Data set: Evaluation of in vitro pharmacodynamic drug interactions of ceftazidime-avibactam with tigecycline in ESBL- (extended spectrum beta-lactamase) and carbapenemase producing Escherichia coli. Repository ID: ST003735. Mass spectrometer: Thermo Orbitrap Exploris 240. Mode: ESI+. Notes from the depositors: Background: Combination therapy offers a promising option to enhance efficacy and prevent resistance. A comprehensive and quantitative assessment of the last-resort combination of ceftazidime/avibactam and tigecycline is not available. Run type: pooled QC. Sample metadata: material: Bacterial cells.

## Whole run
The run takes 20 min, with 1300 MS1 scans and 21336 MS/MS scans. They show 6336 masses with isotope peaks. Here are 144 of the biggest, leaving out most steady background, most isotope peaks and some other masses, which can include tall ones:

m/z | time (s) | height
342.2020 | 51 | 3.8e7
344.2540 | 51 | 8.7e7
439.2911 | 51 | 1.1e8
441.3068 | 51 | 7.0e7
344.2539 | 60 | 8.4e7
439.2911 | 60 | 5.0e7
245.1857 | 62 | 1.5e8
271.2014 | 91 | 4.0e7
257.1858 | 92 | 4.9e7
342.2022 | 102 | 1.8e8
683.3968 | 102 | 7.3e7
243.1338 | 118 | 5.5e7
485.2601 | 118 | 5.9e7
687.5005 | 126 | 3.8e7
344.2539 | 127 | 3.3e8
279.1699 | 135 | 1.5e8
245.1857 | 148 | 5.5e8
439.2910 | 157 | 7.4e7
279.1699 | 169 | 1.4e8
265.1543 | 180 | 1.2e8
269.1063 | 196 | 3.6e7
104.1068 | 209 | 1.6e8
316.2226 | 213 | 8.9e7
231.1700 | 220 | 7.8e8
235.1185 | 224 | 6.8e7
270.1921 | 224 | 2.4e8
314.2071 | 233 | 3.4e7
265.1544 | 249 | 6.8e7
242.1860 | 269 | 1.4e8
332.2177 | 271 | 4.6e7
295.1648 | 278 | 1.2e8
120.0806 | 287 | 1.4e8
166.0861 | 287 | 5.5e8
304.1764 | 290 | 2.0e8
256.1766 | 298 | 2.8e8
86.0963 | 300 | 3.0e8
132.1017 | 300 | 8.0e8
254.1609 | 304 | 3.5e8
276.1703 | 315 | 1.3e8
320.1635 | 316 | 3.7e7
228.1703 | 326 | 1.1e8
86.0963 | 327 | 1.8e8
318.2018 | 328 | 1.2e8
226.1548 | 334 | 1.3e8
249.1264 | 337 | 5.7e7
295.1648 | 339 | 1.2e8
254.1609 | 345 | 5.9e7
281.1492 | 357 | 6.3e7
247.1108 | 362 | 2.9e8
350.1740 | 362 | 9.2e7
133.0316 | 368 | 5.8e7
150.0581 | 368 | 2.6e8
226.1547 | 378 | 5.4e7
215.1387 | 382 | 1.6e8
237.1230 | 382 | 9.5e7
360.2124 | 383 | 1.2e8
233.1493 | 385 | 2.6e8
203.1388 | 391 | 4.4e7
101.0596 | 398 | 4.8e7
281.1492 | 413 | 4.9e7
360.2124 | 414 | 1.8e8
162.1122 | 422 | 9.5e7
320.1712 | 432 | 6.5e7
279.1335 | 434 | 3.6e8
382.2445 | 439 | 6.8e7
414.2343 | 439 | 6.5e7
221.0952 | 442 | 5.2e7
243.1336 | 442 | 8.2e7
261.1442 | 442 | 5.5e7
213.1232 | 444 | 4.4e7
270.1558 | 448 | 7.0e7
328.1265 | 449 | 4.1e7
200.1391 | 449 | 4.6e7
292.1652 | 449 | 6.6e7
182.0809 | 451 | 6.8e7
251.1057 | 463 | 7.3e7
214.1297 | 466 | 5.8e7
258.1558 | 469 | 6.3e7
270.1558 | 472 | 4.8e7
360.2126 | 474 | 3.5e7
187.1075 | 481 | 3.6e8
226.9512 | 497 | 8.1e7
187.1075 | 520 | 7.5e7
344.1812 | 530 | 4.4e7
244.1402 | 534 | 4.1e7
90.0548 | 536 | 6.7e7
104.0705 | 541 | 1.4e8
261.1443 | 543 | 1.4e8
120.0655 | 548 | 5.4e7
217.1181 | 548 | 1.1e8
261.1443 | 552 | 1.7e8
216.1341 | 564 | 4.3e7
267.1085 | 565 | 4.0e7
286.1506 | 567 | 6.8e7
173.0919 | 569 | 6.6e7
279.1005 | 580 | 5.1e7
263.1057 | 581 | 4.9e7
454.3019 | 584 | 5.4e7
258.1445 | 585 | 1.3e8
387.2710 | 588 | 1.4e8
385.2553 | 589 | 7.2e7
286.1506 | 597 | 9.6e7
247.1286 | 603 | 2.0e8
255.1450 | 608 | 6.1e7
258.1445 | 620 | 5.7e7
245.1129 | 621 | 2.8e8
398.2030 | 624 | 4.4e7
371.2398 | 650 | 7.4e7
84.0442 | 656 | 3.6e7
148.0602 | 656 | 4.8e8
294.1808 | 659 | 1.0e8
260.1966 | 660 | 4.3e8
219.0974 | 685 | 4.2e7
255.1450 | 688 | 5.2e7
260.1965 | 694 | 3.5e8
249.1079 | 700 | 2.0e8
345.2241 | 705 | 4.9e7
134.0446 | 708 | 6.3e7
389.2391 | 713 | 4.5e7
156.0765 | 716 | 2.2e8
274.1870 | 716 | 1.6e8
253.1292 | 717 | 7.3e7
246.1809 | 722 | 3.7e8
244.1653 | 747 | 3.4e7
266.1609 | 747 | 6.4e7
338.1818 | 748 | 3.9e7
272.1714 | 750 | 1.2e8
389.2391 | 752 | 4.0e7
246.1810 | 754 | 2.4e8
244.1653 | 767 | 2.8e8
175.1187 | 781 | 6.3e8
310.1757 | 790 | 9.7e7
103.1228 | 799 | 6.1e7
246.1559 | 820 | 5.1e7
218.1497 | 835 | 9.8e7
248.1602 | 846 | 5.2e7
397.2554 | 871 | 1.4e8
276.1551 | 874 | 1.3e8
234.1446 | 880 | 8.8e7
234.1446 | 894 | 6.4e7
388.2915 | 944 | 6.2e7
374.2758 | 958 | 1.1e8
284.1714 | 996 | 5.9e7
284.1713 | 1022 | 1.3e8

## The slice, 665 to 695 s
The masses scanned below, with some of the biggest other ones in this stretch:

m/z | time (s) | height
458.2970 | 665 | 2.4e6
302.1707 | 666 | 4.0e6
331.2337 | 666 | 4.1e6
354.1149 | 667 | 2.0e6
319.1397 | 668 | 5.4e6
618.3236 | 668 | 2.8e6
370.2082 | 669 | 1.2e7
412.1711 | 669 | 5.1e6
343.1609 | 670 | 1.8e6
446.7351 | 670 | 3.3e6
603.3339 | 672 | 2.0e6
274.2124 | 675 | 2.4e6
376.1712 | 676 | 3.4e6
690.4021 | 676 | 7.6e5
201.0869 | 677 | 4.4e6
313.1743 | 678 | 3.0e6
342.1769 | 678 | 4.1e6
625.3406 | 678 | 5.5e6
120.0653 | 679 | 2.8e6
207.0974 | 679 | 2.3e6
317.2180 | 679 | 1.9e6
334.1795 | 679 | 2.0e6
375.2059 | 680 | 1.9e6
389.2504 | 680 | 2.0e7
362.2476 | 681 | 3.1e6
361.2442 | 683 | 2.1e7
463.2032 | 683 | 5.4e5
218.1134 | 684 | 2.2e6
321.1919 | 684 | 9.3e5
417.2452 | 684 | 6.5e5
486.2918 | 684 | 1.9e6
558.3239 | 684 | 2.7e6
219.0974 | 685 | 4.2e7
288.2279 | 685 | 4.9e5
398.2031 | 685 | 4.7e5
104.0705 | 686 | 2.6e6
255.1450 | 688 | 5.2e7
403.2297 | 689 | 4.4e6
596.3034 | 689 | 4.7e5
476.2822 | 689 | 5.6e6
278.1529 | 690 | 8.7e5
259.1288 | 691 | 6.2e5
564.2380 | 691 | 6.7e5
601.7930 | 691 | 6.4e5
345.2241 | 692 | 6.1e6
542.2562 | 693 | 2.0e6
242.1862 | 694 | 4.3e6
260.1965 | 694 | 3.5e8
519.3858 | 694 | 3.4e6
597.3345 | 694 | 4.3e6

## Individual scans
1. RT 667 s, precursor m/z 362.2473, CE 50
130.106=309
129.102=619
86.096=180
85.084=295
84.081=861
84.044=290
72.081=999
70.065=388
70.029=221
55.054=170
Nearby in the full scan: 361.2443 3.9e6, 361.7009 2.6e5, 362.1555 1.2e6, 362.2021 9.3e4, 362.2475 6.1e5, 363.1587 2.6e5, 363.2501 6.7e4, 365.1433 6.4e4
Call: C16H33N4O5+; most likely C16H32N4O5 as [M+H]+. No structure assigned. What was isolated is the M+1 isotope of that ion. The spectrum may be mixed.

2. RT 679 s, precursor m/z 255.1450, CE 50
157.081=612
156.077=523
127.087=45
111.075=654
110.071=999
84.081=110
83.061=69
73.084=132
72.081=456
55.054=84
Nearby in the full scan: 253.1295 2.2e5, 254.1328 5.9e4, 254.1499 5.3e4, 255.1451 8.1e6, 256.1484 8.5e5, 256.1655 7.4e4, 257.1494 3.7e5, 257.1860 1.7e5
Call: [M+H]+ of C11H18N4O3; a weak lead is valylhistidine, CC(C)C(N)C(=O)NC(Cc1cnc[nH]1)C(=O)O or something close to it.
Annotated peaks:
- 156.077 = C6H10N3O2+
- 127.087 = C6H11N2O+
- 110.071 = C5H8N3+
- 84.081 = C5H10N+
- 83.061 = C4H7N2+
- 72.081 = C4H10N+
- 55.054 = C4H7+

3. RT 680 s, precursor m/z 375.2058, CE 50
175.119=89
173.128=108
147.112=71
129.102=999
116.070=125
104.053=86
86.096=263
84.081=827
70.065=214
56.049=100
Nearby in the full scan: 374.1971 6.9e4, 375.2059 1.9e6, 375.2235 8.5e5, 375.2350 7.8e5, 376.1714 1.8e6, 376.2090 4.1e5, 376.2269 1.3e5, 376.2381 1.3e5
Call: C16H31N4O4S+; most likely C16H30N4O4S as [M+H]+. No structure assigned. This scan alone may not settle the call.
Annotated peaks:
- 175.119 = C6H15N4O2+
- 173.128 = C8H17N2O2+
- 147.112 = C6H15N2O2+
- 129.102 = C6H13N2O+
- 116.070 = C5H10NO2+
- 104.053 = C4H10NS+
- 86.096 = C5H12N+
- 84.081 = C5H10N+
- 70.065 = C4H8N+
- 56.049 = C3H6N+
Structure candidates for C16H30N4O4S [M+H]+, most likely first:
- Met-Lys-Pro, CSCCC(N)C(=O)NC(CCCCN)C(=O)N1CCCC1C(=O)O: 39%
- something else: 61%

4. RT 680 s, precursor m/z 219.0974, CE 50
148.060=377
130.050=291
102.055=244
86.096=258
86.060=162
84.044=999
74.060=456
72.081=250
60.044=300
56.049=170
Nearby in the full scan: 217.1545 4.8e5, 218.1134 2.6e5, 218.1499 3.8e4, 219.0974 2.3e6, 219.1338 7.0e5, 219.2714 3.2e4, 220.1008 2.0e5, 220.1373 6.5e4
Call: [M+H]+ of C8H14N2O5; a weak lead is Alanine glutamate, CC(N)C(=O)NC(CCC(=O)O)C(=O)O or something close to it. Class: Carboxylic acids and derivatives.
Annotated peaks:
- 148.060 = C5H10NO4+
- 130.050 = C5H8NO3+
- 102.055 = C4H8NO2+
- 86.096 = C5H12N+
- 86.060 = C4H8NO+
- 84.044 = C4H6NO+
- 74.060 = C3H8NO+
- 72.081 = C4H10N+
- 60.044 = C2H6NO+
- 56.049 = C3H6N+

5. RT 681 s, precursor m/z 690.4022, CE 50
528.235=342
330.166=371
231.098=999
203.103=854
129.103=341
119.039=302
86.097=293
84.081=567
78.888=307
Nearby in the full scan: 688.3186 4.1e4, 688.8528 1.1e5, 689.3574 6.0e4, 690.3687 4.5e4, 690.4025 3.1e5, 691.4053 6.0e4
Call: C30H56N7O11+; most likely C30H55N7O11 as [M+H]+. No structure assigned. This scan alone may not settle the call.
Annotated peaks:
- 330.166 = C14H24N3O6+
- 203.103 = C8H15N2O4+
- 129.103 = C6H13N2O+
- 86.097 = C5H12N+
- 84.081 = C5H10N+

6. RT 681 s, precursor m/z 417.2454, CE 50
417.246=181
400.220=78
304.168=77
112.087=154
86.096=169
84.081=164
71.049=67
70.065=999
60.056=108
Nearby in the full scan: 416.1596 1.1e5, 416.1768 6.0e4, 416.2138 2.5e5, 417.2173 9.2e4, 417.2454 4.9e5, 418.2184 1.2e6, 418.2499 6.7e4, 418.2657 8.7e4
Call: [M+H]+ of C17H32N6O6; a weak lead is Arg-Ile-Glu, CCC(C)C(NC(=O)C(N)CCCN=C(N)N)C(=O)NC(CCC(=O)O)C(=O)O or something close to it.
Annotated peaks:
- 417.246 = precursor
- 112.087 = C5H10N3+
- 86.096 = C5H12N+
- 84.081 = C5H10N+
- 71.049 = C4H7O+
- 70.065 = C4H8N+

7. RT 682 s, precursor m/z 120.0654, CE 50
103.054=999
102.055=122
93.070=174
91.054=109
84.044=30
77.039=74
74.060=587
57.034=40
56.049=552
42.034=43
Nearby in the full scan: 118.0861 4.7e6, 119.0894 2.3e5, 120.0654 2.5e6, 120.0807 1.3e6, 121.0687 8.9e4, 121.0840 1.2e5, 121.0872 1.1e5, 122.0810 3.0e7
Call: Ion formula C4H10NO3+; adduct and structure open. Possibly formed in the source.

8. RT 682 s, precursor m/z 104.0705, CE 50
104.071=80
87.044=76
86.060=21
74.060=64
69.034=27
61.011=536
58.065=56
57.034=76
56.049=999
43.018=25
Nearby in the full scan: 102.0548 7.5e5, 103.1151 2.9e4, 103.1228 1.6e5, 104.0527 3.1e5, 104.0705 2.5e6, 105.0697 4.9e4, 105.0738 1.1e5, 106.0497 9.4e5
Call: C4H10NO2+; most likely C4H9NO2 as [M+H]+. No structure assigned.
Annotated peaks:
- 104.071 = precursor
- 87.044 = C4H7O2+
- 74.060 = C3H8NO+
- 58.065 = C3H8N+
- 57.034 = C3H5O+
- 56.049 = C3H6N+
Structure candidates for C4H9NO2 [M+H]+, most likely first:
- (3-aminooxetan-3-yl)methanol, NC1(CO)COC1: 11%
- something else: 89%

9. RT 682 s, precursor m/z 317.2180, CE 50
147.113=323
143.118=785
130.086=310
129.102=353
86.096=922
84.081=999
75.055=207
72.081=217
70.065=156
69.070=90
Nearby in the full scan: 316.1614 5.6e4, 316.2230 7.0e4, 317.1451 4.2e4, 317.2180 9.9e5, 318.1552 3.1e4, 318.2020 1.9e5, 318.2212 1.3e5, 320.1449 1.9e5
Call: [M+H]+ of C14H28N4O4; a weak lead is glycylisoleucyllysine, CCC(C)C(NC(=O)CN)C(=O)NC(CCCCN)C(=O)O or something close to it. Class: Polypeptides.
Annotated peaks:
- 147.113 = C6H15N2O2+
- 143.118 = C7H15N2O+
- 130.086 = C6H12NO2+
- 129.102 = C6H13N2O+
- 86.096 = C5H12N+
- 84.081 = C5H10N+
- 75.055 = C2H7N2O+
- 72.081 = C4H10N+
- 70.065 = C4H8N+
- 69.070 = C5H9+
Structure candidates for C14H28N4O4 [M+H]+, most likely first:
- glycylisoleucyllysine, CCC(C)C(NC(=O)CN)C(=O)NC(CCCCN)C(=O)O: 9%
- glycylleucyllysine, CC(C)CC(NC(=O)CN)C(=O)NC(CCCCN)C(=O)O: 4%
- something else: 87%

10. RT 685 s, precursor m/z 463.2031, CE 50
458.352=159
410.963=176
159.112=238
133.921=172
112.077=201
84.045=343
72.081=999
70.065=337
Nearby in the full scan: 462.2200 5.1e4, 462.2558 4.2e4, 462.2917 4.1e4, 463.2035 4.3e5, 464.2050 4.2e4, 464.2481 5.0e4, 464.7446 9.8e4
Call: C18H31N4O10+; most likely C18H30N4O10 as [M+H]+. No structure assigned. This scan alone may not settle the call.
Annotated peaks:
- 159.112 = C7H15N2O2+
- 84.045 = C4H6NO+
- 72.081 = C4H10N+
- 70.065 = C4H8N+

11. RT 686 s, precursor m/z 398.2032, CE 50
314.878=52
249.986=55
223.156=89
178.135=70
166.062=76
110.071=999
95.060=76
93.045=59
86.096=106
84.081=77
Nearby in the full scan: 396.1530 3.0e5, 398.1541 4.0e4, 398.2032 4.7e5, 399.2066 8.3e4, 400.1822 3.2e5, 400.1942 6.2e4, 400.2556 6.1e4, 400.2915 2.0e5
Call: [M+H]+ of C17H27N5O6; a weak lead is CCC(C)C(NC(=O)C(N)Cc1cnc[nH]1)C(=O)NC(CCC(=O)O)C(=O)O or something close to it. Class: Polypeptides.
Annotated peaks:
- 223.156 = C11H19N4O+
- 110.071 = C5H8N3+
- 95.060 = C5H7N2+
- 93.045 = C5H5N2+
- 86.096 = C5H12N+
- 84.081 = C5H10N+
Structure candidates for C17H27N5O6 [M+H]+, most likely first:
- CCC(C)C(NC(=O)C(N)Cc1cnc[nH]1)C(=O)NC(CCC(=O)O)C(=O)O: 40%
- CC(C)CC(NC(=O)C(N)Cc1cnc[nH]1)C(=O)NC(CCC(=O)O)C(=O)O: 8%
- something else: 52%

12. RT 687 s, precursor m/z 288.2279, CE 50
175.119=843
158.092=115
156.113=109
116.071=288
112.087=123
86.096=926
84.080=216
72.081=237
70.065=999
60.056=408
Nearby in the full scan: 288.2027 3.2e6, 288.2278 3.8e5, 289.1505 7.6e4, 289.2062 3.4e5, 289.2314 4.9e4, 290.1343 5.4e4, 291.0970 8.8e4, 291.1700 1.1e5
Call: Low-mass fragments fit 158.092 C6H12N3O2+, 156.113 C7H14N3O+, 116.071 C5H10NO2+, 112.087 C5H10N3+, 86.096 C5H12N+, 84.080 C5H10N+, 72.081 C4H10N+, 70.065 C4H8N+. Possible markers: 86.096 (leucine or isoleucine immonium), 84.080 (lysine or pipecolate immonium), 70.065 (proline immonium). No confident formula. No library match. The spectrum may be mixed.

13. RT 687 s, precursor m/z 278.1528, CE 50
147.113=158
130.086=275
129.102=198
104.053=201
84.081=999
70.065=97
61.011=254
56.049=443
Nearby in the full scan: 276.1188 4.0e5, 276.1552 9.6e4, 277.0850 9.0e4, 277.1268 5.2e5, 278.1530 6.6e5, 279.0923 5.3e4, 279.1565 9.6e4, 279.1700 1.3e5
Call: [M+H]+ of C11H23N3O3S; a weak lead is methionyllysine, CSCCC(N)C(=O)NC(CCCCN)C(=O)O or something close to it.
Annotated peaks:
- 147.113 = C6H15N2O2+
- 130.086 = C6H12NO2+
- 129.102 = C6H13N2O+
- 104.053 = C4H10NS+
- 84.081 = C5H10N+
- 70.065 = C4H8N+
- 61.011 = C2H5S+
- 56.049 = C3H6N+

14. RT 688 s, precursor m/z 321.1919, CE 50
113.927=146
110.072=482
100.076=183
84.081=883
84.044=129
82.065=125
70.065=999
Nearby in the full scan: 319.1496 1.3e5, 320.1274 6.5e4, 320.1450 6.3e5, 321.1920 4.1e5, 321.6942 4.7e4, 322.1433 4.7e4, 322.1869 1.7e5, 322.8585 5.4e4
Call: Ranked ion formulas (unconfirmed): C16H25N4O3+, score 0.78. The first would be C16H24N4O3 as [M+H]+. Under C16H25N4O3+: fragments: 110.072 C5H8N3+, 100.076 C5H10NO+, 84.081 C5H10N+, 84.044 C4H6NO+, 82.065 C5H8N+, 70.065 C4H8N+. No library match.

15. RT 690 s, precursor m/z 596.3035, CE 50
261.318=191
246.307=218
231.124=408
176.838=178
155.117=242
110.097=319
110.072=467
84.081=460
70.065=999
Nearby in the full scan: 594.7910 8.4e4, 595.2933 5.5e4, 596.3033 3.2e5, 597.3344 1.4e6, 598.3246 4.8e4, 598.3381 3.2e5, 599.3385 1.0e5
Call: Low-mass fragments fit 110.097 C7H12N+, 110.072 C5H8N3+, 84.081 C5H10N+, 70.065 C4H8N+. Possible markers: 110.072 (histidine immonium), 84.081 (lysine or pipecolate immonium), 70.065 (proline immonium). No confident formula. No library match.

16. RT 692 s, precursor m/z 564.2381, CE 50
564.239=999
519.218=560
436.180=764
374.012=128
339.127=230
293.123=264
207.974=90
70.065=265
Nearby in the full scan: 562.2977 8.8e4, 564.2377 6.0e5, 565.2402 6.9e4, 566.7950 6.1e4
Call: C22H35N7NaO9+; most likely C22H35N7O9 as [M+Na]+. No structure assigned.
Annotated peaks:
- 564.239 = precursor
- 519.218 = C21H32N6NaO8+
- 436.180 = C17H27N5NaO7+
- 339.127 = C12H20N4NaO6+
- 70.065 = C4H8N+

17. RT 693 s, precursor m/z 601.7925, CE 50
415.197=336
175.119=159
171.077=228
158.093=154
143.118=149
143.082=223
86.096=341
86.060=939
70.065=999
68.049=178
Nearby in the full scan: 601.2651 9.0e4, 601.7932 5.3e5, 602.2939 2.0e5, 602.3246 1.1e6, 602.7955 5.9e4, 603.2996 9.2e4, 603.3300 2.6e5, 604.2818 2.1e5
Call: Low-mass fragments fit 171.077 C7H11N2O3+, 143.118 C7H15N2O+, 143.082 C6H11N2O2+, 86.096 C5H12N+, 86.060 C4H8NO+, 70.065 C4H8N+, 68.049 C4H6N+. Possible markers: 86.096 (leucine or isoleucine immonium), 70.065 (proline immonium). No confident formula. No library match.

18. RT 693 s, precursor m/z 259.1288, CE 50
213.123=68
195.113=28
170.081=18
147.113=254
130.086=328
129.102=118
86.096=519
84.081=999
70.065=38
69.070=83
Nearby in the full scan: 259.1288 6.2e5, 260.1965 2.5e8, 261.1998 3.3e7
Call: C11H19N2O5+; most likely C11H18N2O5 as [M+H]+. No structure assigned.
Annotated peaks:
- 213.123 = C10H17N2O3+
- 147.113 = C6H15N2O2+
- 130.086 = C6H12NO2+
- 129.102 = C6H13N2O+
- 86.096 = C5H12N+
- 84.081 = C5H10N+
- 69.070 = C5H9+

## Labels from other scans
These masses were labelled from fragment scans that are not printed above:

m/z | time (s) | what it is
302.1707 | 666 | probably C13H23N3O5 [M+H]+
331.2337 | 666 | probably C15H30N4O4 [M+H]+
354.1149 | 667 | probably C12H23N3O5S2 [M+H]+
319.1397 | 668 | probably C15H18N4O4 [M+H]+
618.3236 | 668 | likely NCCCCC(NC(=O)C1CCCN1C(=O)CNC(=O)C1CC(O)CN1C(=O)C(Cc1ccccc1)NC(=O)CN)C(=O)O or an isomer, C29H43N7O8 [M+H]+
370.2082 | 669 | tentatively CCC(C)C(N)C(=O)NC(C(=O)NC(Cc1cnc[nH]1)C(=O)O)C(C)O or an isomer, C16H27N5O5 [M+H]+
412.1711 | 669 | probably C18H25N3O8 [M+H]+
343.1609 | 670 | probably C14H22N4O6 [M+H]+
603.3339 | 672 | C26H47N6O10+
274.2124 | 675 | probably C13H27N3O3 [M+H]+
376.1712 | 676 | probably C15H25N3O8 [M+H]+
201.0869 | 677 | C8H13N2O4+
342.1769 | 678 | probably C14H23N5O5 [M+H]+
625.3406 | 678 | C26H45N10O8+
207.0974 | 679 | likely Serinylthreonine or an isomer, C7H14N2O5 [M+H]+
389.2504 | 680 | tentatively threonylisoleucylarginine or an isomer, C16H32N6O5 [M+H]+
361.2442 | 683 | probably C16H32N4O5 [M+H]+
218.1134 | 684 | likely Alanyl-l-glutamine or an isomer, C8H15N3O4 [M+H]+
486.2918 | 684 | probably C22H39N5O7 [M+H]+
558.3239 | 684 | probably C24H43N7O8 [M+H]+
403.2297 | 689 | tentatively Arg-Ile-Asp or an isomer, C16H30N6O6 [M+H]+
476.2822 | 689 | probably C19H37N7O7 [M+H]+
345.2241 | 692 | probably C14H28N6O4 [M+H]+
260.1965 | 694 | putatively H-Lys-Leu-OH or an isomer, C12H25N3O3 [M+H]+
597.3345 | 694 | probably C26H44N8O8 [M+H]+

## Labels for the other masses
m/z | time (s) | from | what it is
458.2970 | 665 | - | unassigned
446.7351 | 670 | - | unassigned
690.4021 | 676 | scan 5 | probably C30H55N7O11 [M+H]+
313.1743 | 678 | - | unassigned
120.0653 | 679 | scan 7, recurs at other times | probably C4H10NO3+ (perhaps background, or a peak's tail)
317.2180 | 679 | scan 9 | tentatively glycylisoleucyllysine or an isomer, C14H28N4O4 [M+H]+
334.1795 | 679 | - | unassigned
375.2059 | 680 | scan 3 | probably C16H30N4O4S [M+H]+
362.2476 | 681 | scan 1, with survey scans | probably an isotope peak of 361.2442
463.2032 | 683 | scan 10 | probably C18H30N4O10 [M+H]+
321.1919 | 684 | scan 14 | unassigned
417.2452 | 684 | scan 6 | tentatively Arg-Ile-Glu or an isomer, C17H32N6O6 [M+H]+
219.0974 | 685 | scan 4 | tentatively Alanine glutamate or an isomer, C8H14N2O5 [M+H]+
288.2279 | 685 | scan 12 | unassigned
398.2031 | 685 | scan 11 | tentatively CCC(C)C(NC(=O)C(N)Cc1cnc[nH]1)C(=O)NC(CCC(=O)O)C(=O)O or an isomer, C17H27N5O6 [M+H]+
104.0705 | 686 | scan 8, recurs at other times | probably C4H9NO2 [M+H]+ (perhaps background, or a peak's tail)
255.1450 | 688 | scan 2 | tentatively valylhistidine or an isomer, C11H18N4O3 [M+H]+
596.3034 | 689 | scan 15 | unassigned
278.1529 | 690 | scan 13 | tentatively methionyllysine or an isomer, C11H23N3O3S [M+H]+
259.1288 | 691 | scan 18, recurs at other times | probably C11H18N2O5 [M+H]+ (perhaps background, or a peak's tail)
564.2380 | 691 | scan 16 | probably C22H35N7O9 [M+Na]+
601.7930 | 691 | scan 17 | unassigned
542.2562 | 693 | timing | probably [M+H]+ of the molecule that gives 564.2380 (C22H35N7O9)
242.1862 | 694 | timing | probably [M+H-H2O]+ of the molecule that gives 260.1965 (putatively H-Lys-Leu-OH or an isomer)
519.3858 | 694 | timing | probably [2M+H]+ of the molecule that gives 260.1965 (putatively H-Lys-Leu-OH or an isomer)

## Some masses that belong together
- At 691 s, 2 masses probably come from one molecule, C22H35N7O9: 564.2380 [M+Na]+ and 542.2562 [M+H]+.
- At 694 s, 3 masses probably come from one molecule, putatively H-Lys-Leu-OH or an isomer (C12H25N3O3): 260.1965 [M+H]+, 242.1862 [M+H-H2O]+ and 519.3858 [2M+H]+.